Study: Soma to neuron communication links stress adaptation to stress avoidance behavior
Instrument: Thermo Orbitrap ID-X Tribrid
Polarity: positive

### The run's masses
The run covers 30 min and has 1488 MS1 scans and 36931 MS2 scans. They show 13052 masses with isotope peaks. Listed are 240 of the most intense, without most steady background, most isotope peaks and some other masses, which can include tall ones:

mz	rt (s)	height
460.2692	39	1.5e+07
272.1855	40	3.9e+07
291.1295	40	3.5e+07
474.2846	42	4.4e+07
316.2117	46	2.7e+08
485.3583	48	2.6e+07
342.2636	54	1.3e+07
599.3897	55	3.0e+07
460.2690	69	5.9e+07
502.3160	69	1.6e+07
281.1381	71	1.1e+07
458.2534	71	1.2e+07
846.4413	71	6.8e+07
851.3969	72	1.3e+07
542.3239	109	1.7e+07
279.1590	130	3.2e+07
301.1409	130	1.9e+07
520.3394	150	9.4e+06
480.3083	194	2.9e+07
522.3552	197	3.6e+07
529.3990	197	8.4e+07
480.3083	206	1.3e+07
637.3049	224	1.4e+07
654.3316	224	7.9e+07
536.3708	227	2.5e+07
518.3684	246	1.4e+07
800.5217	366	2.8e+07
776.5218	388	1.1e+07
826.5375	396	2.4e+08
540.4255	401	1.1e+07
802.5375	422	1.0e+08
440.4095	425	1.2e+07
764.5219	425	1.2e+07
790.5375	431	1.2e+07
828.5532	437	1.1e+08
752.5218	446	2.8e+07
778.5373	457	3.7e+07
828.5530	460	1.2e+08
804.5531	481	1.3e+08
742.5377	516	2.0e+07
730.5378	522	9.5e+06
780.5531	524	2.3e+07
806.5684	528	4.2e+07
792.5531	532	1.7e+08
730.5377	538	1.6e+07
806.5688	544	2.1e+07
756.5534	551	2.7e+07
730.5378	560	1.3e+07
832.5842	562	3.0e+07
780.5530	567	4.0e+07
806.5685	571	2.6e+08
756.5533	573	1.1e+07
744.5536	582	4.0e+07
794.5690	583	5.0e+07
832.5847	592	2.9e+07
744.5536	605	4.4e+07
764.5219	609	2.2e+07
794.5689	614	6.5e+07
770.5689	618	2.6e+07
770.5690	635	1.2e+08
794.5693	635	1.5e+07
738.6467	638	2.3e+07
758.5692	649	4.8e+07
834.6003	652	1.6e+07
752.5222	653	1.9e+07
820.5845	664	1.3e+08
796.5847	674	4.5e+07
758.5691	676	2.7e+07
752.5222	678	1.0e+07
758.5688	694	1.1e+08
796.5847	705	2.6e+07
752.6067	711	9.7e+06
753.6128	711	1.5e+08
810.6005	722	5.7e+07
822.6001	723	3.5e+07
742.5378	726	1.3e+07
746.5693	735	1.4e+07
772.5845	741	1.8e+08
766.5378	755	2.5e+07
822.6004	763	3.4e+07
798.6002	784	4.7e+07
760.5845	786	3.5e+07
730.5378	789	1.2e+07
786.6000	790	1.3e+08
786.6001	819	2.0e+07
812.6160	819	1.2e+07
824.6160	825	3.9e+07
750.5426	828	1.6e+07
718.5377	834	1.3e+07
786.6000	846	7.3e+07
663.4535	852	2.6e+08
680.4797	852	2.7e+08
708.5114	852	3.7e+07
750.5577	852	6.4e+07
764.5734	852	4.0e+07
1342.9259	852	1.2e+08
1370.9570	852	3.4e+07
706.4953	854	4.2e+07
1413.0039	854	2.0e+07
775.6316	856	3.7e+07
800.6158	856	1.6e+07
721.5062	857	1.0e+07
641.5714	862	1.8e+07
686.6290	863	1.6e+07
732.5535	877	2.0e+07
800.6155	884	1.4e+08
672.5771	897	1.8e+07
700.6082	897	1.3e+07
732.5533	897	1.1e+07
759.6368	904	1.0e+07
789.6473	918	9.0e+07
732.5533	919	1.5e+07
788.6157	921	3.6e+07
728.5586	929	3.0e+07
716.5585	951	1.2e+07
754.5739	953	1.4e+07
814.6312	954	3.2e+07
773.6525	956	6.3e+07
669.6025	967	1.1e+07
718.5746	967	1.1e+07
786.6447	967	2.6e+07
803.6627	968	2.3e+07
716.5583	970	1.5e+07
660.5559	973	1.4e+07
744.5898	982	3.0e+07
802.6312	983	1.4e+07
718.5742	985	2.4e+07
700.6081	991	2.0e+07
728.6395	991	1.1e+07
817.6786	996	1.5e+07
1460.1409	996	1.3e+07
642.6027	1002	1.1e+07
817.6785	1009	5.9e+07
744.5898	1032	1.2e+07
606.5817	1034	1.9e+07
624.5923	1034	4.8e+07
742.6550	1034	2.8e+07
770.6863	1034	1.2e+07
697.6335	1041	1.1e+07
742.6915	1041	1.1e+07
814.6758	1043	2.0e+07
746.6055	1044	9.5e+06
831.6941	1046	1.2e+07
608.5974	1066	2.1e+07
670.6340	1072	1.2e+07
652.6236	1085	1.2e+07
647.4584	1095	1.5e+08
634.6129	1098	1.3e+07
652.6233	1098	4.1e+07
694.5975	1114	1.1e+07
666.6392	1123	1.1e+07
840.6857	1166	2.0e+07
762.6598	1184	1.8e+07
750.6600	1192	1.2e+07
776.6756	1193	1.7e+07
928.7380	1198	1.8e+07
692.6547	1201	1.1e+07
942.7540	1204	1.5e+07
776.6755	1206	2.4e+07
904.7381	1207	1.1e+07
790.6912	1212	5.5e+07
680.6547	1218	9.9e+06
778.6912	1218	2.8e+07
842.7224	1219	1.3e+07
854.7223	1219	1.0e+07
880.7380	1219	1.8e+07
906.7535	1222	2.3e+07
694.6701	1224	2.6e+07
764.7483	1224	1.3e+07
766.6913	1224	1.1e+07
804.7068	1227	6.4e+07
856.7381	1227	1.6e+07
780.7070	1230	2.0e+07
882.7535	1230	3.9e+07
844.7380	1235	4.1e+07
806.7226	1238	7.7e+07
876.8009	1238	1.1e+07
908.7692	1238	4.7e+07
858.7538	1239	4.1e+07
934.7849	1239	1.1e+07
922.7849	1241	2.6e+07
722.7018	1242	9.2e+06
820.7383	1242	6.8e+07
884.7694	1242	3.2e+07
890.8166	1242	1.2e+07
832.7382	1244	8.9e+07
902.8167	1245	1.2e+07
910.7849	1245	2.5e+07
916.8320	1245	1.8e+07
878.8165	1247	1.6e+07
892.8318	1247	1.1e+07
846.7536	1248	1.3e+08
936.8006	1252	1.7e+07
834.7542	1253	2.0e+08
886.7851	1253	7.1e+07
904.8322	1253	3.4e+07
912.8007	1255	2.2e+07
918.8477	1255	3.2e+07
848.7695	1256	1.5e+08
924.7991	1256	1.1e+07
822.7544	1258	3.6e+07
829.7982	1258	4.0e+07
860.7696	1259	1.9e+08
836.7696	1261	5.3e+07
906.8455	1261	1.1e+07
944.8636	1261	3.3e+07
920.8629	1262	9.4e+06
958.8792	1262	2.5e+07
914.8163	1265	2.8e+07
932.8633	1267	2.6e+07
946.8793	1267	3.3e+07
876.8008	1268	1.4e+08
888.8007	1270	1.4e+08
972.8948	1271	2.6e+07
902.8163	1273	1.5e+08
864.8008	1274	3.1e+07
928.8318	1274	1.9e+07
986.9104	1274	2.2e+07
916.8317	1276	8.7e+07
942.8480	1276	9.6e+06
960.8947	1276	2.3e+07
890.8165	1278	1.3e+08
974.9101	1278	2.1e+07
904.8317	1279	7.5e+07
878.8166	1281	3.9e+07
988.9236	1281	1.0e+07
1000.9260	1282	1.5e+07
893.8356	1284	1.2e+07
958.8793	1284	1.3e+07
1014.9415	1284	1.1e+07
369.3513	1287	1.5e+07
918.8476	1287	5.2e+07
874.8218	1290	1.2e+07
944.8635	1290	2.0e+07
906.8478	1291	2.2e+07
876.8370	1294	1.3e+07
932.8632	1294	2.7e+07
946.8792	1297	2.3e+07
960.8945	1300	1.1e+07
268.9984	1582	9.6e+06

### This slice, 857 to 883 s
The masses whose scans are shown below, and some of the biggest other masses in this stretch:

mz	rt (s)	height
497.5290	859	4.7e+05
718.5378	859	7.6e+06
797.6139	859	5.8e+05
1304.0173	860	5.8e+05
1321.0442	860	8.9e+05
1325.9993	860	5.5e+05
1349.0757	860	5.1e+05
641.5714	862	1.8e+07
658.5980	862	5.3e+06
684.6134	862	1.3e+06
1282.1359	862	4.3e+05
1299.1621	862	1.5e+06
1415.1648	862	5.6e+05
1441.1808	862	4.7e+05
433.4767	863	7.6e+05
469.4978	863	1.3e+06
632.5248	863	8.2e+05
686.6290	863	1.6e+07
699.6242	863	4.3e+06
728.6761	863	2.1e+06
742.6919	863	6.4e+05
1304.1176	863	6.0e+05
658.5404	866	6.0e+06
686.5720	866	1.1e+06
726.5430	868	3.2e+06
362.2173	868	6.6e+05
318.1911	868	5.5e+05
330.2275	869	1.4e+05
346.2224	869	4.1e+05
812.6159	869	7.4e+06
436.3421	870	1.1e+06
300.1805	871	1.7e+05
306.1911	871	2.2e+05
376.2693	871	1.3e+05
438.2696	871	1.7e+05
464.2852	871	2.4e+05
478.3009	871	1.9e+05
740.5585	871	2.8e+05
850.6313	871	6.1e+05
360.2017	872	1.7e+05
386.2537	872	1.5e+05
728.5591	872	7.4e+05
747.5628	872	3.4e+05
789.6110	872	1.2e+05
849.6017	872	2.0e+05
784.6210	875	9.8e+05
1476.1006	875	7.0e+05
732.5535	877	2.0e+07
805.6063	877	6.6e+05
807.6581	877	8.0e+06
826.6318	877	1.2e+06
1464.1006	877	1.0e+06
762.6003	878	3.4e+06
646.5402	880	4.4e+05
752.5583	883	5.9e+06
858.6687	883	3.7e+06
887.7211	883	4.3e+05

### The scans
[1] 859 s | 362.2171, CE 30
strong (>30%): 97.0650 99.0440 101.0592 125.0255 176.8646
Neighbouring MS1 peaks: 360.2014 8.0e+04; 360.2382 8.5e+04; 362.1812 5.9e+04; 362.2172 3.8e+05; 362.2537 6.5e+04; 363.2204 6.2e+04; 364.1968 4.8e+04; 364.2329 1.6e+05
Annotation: Ion formula probably C17H32NO7+. This scan alone may not settle the call.
Peak formulas, by exact mass:
- 101.0592 C5H9O2+
- 99.0440 C5H7O2+
- 97.0650 C6H9O+

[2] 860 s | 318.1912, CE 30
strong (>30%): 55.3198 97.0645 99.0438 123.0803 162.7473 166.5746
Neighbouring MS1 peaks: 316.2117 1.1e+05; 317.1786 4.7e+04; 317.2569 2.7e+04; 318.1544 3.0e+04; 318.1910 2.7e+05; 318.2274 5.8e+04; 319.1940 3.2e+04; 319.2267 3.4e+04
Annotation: Ion formula probably C15H28NO6+.
Peak formulas, by exact mass:
- 123.0803 C8H11O+
- 99.0438 C5H7O2+
- 97.0645 C6H9O+

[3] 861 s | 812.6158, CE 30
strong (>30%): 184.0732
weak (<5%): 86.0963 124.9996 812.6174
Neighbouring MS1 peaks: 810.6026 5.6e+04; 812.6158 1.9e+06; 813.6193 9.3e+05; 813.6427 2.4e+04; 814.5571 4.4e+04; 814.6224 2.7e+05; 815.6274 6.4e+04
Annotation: Likely formula C46H86NO8P ([M+H]+, ion C46H87NO8P+). Class: Glycerophospholipids.
Peak formulas, by exact mass:
- 812.6174 precursor
- 184.0732 C5H15NO4P+

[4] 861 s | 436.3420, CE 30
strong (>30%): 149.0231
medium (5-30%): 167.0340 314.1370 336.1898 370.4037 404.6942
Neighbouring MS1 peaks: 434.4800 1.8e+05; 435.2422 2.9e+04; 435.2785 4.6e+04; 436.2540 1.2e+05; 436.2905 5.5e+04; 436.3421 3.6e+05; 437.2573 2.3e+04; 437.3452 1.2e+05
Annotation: Ion formula probably C26H46NO4+.
Structure candidates for C26H42O4 [M+NH4]+, most likely first:
- Dinonyl phthalate, CCCCCCCCCOC(=O)c1ccccc1C(=O)OCCCCCCCCC (0.15)
- bis(2-ethylheptyl) benzene-1,2-dicarboxylate, CCCCCC(CC)COC(=O)c1ccccc1C(=O)OCC(CC)CCCCC (0.04)
- 2-octadecoxycarbonylbenzoic acid, CCCCCCCCCCCCCCCCCCOC(=O)c1ccccc1C(=O)O (0.04)
- Octyl decyl phthalate, CCCCCCCCCCOC(=O)c1ccccc1C(=O)OCCCCCCCC (0.04)
- none of these (0.73)
Peak formulas, by exact mass:
- 167.0340 C8H7O4+
- 149.0231 C8H5O3+

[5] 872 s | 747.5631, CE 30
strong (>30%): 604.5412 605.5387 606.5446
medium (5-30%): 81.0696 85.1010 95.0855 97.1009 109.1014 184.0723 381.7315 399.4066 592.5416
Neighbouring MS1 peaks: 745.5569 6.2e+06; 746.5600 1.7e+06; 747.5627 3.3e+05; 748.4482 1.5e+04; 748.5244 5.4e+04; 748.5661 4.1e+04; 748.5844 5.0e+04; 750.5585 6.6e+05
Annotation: Neutral losses: C2H8NO4P to 606.5446. Low-mass fragments fit 109.1014 C8H13+, 97.1009 C7H13+, 95.0855 C7H11+, 85.1010 C6H13+, 81.0696 C6H9+.

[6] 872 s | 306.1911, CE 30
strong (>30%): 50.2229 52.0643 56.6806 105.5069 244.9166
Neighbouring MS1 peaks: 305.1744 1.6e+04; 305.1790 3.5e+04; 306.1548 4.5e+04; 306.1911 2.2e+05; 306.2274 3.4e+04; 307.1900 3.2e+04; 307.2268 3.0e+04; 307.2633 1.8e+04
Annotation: Ion formula probably C14H28NO6+. This scan alone may not settle the call. Much of the strong signal is not assigned to this ion.

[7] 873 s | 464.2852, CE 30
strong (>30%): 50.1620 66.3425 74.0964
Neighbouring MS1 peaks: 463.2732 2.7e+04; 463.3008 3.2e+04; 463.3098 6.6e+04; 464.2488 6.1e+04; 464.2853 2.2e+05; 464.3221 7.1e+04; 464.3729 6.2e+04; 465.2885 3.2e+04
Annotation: Ion formula probably C22H42NO9+. This ion alone may not settle the call. Much of the strong signal is not assigned to this ion.

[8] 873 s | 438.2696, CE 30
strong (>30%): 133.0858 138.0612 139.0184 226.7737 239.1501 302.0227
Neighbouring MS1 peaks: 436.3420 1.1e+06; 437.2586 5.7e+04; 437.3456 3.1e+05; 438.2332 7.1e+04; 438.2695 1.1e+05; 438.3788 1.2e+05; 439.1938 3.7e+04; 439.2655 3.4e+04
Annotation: Ion formula probably C20H40NO9+. This scan alone may not settle the call. The spectrum may be mixed.

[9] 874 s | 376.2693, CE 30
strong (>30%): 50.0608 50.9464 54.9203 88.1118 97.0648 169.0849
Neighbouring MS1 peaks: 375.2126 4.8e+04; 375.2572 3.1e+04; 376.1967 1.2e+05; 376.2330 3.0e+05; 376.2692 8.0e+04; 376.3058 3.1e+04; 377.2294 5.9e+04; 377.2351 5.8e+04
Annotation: Ion formula probably C19H38NO6+. This scan alone may not settle the call. The spectrum may be mixed.
Peak formulas, by exact mass:
- 169.0849 C9H13O3+
- 97.0648 C6H9O+
- 88.1118 C5H14N+

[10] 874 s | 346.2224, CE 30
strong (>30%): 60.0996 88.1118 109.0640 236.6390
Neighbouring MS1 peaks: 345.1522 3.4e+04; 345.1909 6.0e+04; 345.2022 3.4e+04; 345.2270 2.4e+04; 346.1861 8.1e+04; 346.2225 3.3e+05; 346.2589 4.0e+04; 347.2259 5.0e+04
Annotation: Ion formula probably C17H32NO6+. This scan alone may not settle the call.
Peak formulas, by exact mass:
- 109.0640 C7H9O+
- 88.1118 C5H14N+

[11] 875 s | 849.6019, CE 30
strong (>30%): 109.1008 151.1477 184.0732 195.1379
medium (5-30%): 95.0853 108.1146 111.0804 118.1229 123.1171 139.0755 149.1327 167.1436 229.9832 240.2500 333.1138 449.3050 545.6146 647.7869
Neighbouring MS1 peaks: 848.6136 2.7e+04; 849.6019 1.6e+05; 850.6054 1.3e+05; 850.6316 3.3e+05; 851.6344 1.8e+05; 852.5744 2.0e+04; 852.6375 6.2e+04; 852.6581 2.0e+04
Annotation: Low-mass fragments fit 151.1477 C11H19+, 149.1327 C11H17+, 139.0755 C8H11O2+, 111.0804 C7H11O+, 109.1008 C8H13+, 95.0853 C7H11+.

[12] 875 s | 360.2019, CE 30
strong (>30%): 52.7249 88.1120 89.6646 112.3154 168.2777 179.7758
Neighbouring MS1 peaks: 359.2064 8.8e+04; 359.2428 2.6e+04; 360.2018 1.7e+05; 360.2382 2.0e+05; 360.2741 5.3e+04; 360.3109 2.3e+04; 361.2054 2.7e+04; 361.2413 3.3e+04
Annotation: Ion formula probably C17H30NO7+. This ion alone may not settle the call. Much of the strong signal is not assigned to this ion. The spectrum may be mixed.

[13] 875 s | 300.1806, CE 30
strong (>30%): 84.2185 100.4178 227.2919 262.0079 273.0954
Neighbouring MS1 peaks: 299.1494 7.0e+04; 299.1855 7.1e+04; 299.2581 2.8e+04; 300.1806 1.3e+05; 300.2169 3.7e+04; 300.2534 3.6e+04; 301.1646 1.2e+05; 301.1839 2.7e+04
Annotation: Ion formula probably C15H26NO5+. This scan alone may not settle the call. Much of the strong signal is not assigned to this ion.

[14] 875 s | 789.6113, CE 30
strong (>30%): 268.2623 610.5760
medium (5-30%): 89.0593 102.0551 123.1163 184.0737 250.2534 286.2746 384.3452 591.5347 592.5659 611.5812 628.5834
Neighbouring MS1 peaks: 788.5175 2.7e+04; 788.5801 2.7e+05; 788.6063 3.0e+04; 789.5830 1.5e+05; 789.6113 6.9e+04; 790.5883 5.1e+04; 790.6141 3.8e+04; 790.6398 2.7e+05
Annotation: Low-mass fragments fit 123.1163 C9H15+, 102.0551 C4H8NO2+, 89.0593 C4H9O2+. The spectrum may be mixed.

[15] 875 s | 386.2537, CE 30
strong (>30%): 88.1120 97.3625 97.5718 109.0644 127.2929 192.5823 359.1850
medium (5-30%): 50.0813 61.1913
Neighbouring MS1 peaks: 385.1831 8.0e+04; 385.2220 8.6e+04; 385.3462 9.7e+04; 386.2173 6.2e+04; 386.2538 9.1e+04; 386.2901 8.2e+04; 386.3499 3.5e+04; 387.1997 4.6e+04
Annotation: Ion formula probably C20H36NO6+. This scan alone may not settle the call. Much of the strong signal is not assigned to this ion. The spectrum may be mixed.

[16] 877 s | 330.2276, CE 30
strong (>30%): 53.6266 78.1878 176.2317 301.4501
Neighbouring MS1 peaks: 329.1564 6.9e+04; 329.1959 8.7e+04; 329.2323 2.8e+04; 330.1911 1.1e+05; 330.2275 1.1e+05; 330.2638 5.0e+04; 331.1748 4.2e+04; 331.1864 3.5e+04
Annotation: Ion formula probably C17H32NO5+. This scan alone may not settle the call. Much of the strong signal is not assigned to this ion. The spectrum may be mixed.

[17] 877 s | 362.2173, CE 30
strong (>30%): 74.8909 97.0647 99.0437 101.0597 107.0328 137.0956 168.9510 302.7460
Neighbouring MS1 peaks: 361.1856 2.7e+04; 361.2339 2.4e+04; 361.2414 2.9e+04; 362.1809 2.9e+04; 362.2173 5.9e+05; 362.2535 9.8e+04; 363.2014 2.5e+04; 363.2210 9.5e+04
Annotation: The ion is C17H32NO7+. This scan alone may not settle the call.
Structure candidates for C17H28O7 [M+NH4]+, most likely first:
- [6-oxo-6-(2-prop-2-enoyloxyethoxy)hexyl] 6-hydroxyhexanoate, C=CC(=O)OCCOC(=O)CCCCCOC(=O)CCCCCO (0.23)
- none of these (0.77)
Peak formulas, by exact mass:
- 137.0956 C9H13O+
- 107.0328 C3H7O4+
- 101.0597 C5H9O2+
- 99.0437 C5H7O2+
- 97.0647 C6H9O+

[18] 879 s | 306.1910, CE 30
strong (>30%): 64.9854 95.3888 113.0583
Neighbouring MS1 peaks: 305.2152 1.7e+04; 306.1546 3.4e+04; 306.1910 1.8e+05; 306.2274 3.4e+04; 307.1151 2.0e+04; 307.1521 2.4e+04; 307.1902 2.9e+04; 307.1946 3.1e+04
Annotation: Ion formula probably C14H28NO6+. This scan alone may not settle the call. Much of the strong signal is not assigned to this ion.

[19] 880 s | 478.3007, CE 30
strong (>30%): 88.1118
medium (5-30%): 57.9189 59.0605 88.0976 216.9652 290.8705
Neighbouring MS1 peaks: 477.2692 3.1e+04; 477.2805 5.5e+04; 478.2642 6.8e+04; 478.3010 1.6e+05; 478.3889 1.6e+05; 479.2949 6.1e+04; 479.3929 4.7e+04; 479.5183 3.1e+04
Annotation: Low-mass fragments fit 88.1118 C5H14N+, 59.0605 C2H7N2+. The spectrum may be mixed.

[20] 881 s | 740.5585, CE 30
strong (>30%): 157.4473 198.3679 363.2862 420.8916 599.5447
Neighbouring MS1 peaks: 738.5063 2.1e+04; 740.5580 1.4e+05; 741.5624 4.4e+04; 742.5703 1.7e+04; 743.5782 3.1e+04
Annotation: The ion is C42H79NO7P+. Much of the strong signal is not assigned to this ion.

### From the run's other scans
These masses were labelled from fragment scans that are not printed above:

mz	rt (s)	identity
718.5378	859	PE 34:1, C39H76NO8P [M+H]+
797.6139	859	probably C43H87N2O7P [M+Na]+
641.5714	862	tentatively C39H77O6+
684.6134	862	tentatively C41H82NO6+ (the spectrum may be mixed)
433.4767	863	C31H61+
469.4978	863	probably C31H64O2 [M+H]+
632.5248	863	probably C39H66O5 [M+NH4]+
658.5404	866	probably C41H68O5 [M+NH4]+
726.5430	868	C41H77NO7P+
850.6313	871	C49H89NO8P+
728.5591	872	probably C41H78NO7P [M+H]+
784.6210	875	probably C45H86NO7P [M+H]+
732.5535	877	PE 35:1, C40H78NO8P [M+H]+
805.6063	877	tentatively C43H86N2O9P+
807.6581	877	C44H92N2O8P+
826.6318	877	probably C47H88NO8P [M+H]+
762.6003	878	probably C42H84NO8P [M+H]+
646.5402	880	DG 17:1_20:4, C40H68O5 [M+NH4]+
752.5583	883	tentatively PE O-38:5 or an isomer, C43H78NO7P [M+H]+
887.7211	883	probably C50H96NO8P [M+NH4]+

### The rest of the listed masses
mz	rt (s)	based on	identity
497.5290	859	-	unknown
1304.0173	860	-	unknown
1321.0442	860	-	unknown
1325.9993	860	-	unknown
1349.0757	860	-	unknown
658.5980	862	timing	probably [M+NH4]+ of the molecule that gives 641.5714 (tentatively C39H76O6)
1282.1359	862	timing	probably [2M+H]+ of the molecule that gives 641.5714 (tentatively C39H76O6)
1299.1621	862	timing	probably [2M+NH4]+ of the molecule that gives 641.5714 (tentatively C39H76O6)
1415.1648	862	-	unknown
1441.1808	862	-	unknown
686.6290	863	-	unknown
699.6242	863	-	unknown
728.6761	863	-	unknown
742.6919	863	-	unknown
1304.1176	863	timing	probably [2M+Na]+ of the molecule that gives 641.5714 (tentatively C39H76O6)
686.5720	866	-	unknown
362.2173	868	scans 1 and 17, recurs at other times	tentatively C17H32NO7+ (perhaps background, or a peak's tail)
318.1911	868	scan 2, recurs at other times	tentatively C15H28NO6+ (perhaps background, or a peak's tail)
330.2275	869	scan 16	tentatively C17H32NO5+ (the spectrum may be mixed)
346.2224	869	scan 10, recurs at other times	tentatively C17H32NO6+ (perhaps background, or a peak's tail)
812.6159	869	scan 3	probably C46H86NO8P [M+H]+
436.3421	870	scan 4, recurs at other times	tentatively C26H46NO4+ (perhaps background, or a peak's tail)
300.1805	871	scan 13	tentatively C15H26NO5+ (the spectrum may be mixed)
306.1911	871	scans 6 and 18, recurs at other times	tentatively C14H28NO6+ (the spectrum may be mixed) (perhaps background, or a peak's tail)
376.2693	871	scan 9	tentatively C19H38NO6+ (the spectrum may be mixed)
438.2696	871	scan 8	tentatively C20H40NO9+ (the spectrum may be mixed)
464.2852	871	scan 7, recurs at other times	tentatively C22H42NO9+ (the spectrum may be mixed) (perhaps background, or a peak's tail)
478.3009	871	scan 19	unknown
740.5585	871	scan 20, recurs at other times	probably C42H79NO7P+ (the spectrum may be mixed) (perhaps background, or a peak's tail)
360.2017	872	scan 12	tentatively C17H30NO7+ (the spectrum may be mixed)
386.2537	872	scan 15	tentatively C20H36NO6+ (the spectrum may be mixed)
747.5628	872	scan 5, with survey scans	probably an isotope peak of 744.5535
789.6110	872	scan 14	unknown
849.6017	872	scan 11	unknown
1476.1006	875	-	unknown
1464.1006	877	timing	probably [2M+H]+ of the molecule that gives 732.5535 (PE 35:1)
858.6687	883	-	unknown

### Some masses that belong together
- At 862 s, 5 masses probably come from one molecule, C39H76O6: 641.5714 [M+H]+, 658.5980 [M+NH4]+, 1282.1359 [2M+H]+, 1304.1176 [2M+Na]+ and 1299.1621 [2M+NH4]+.
- At 877 s, 2 masses probably come from one molecule, PE 35:1 (C40H78NO8P): 732.5535 [M+H]+ and 1464.1006 [2M+H]+.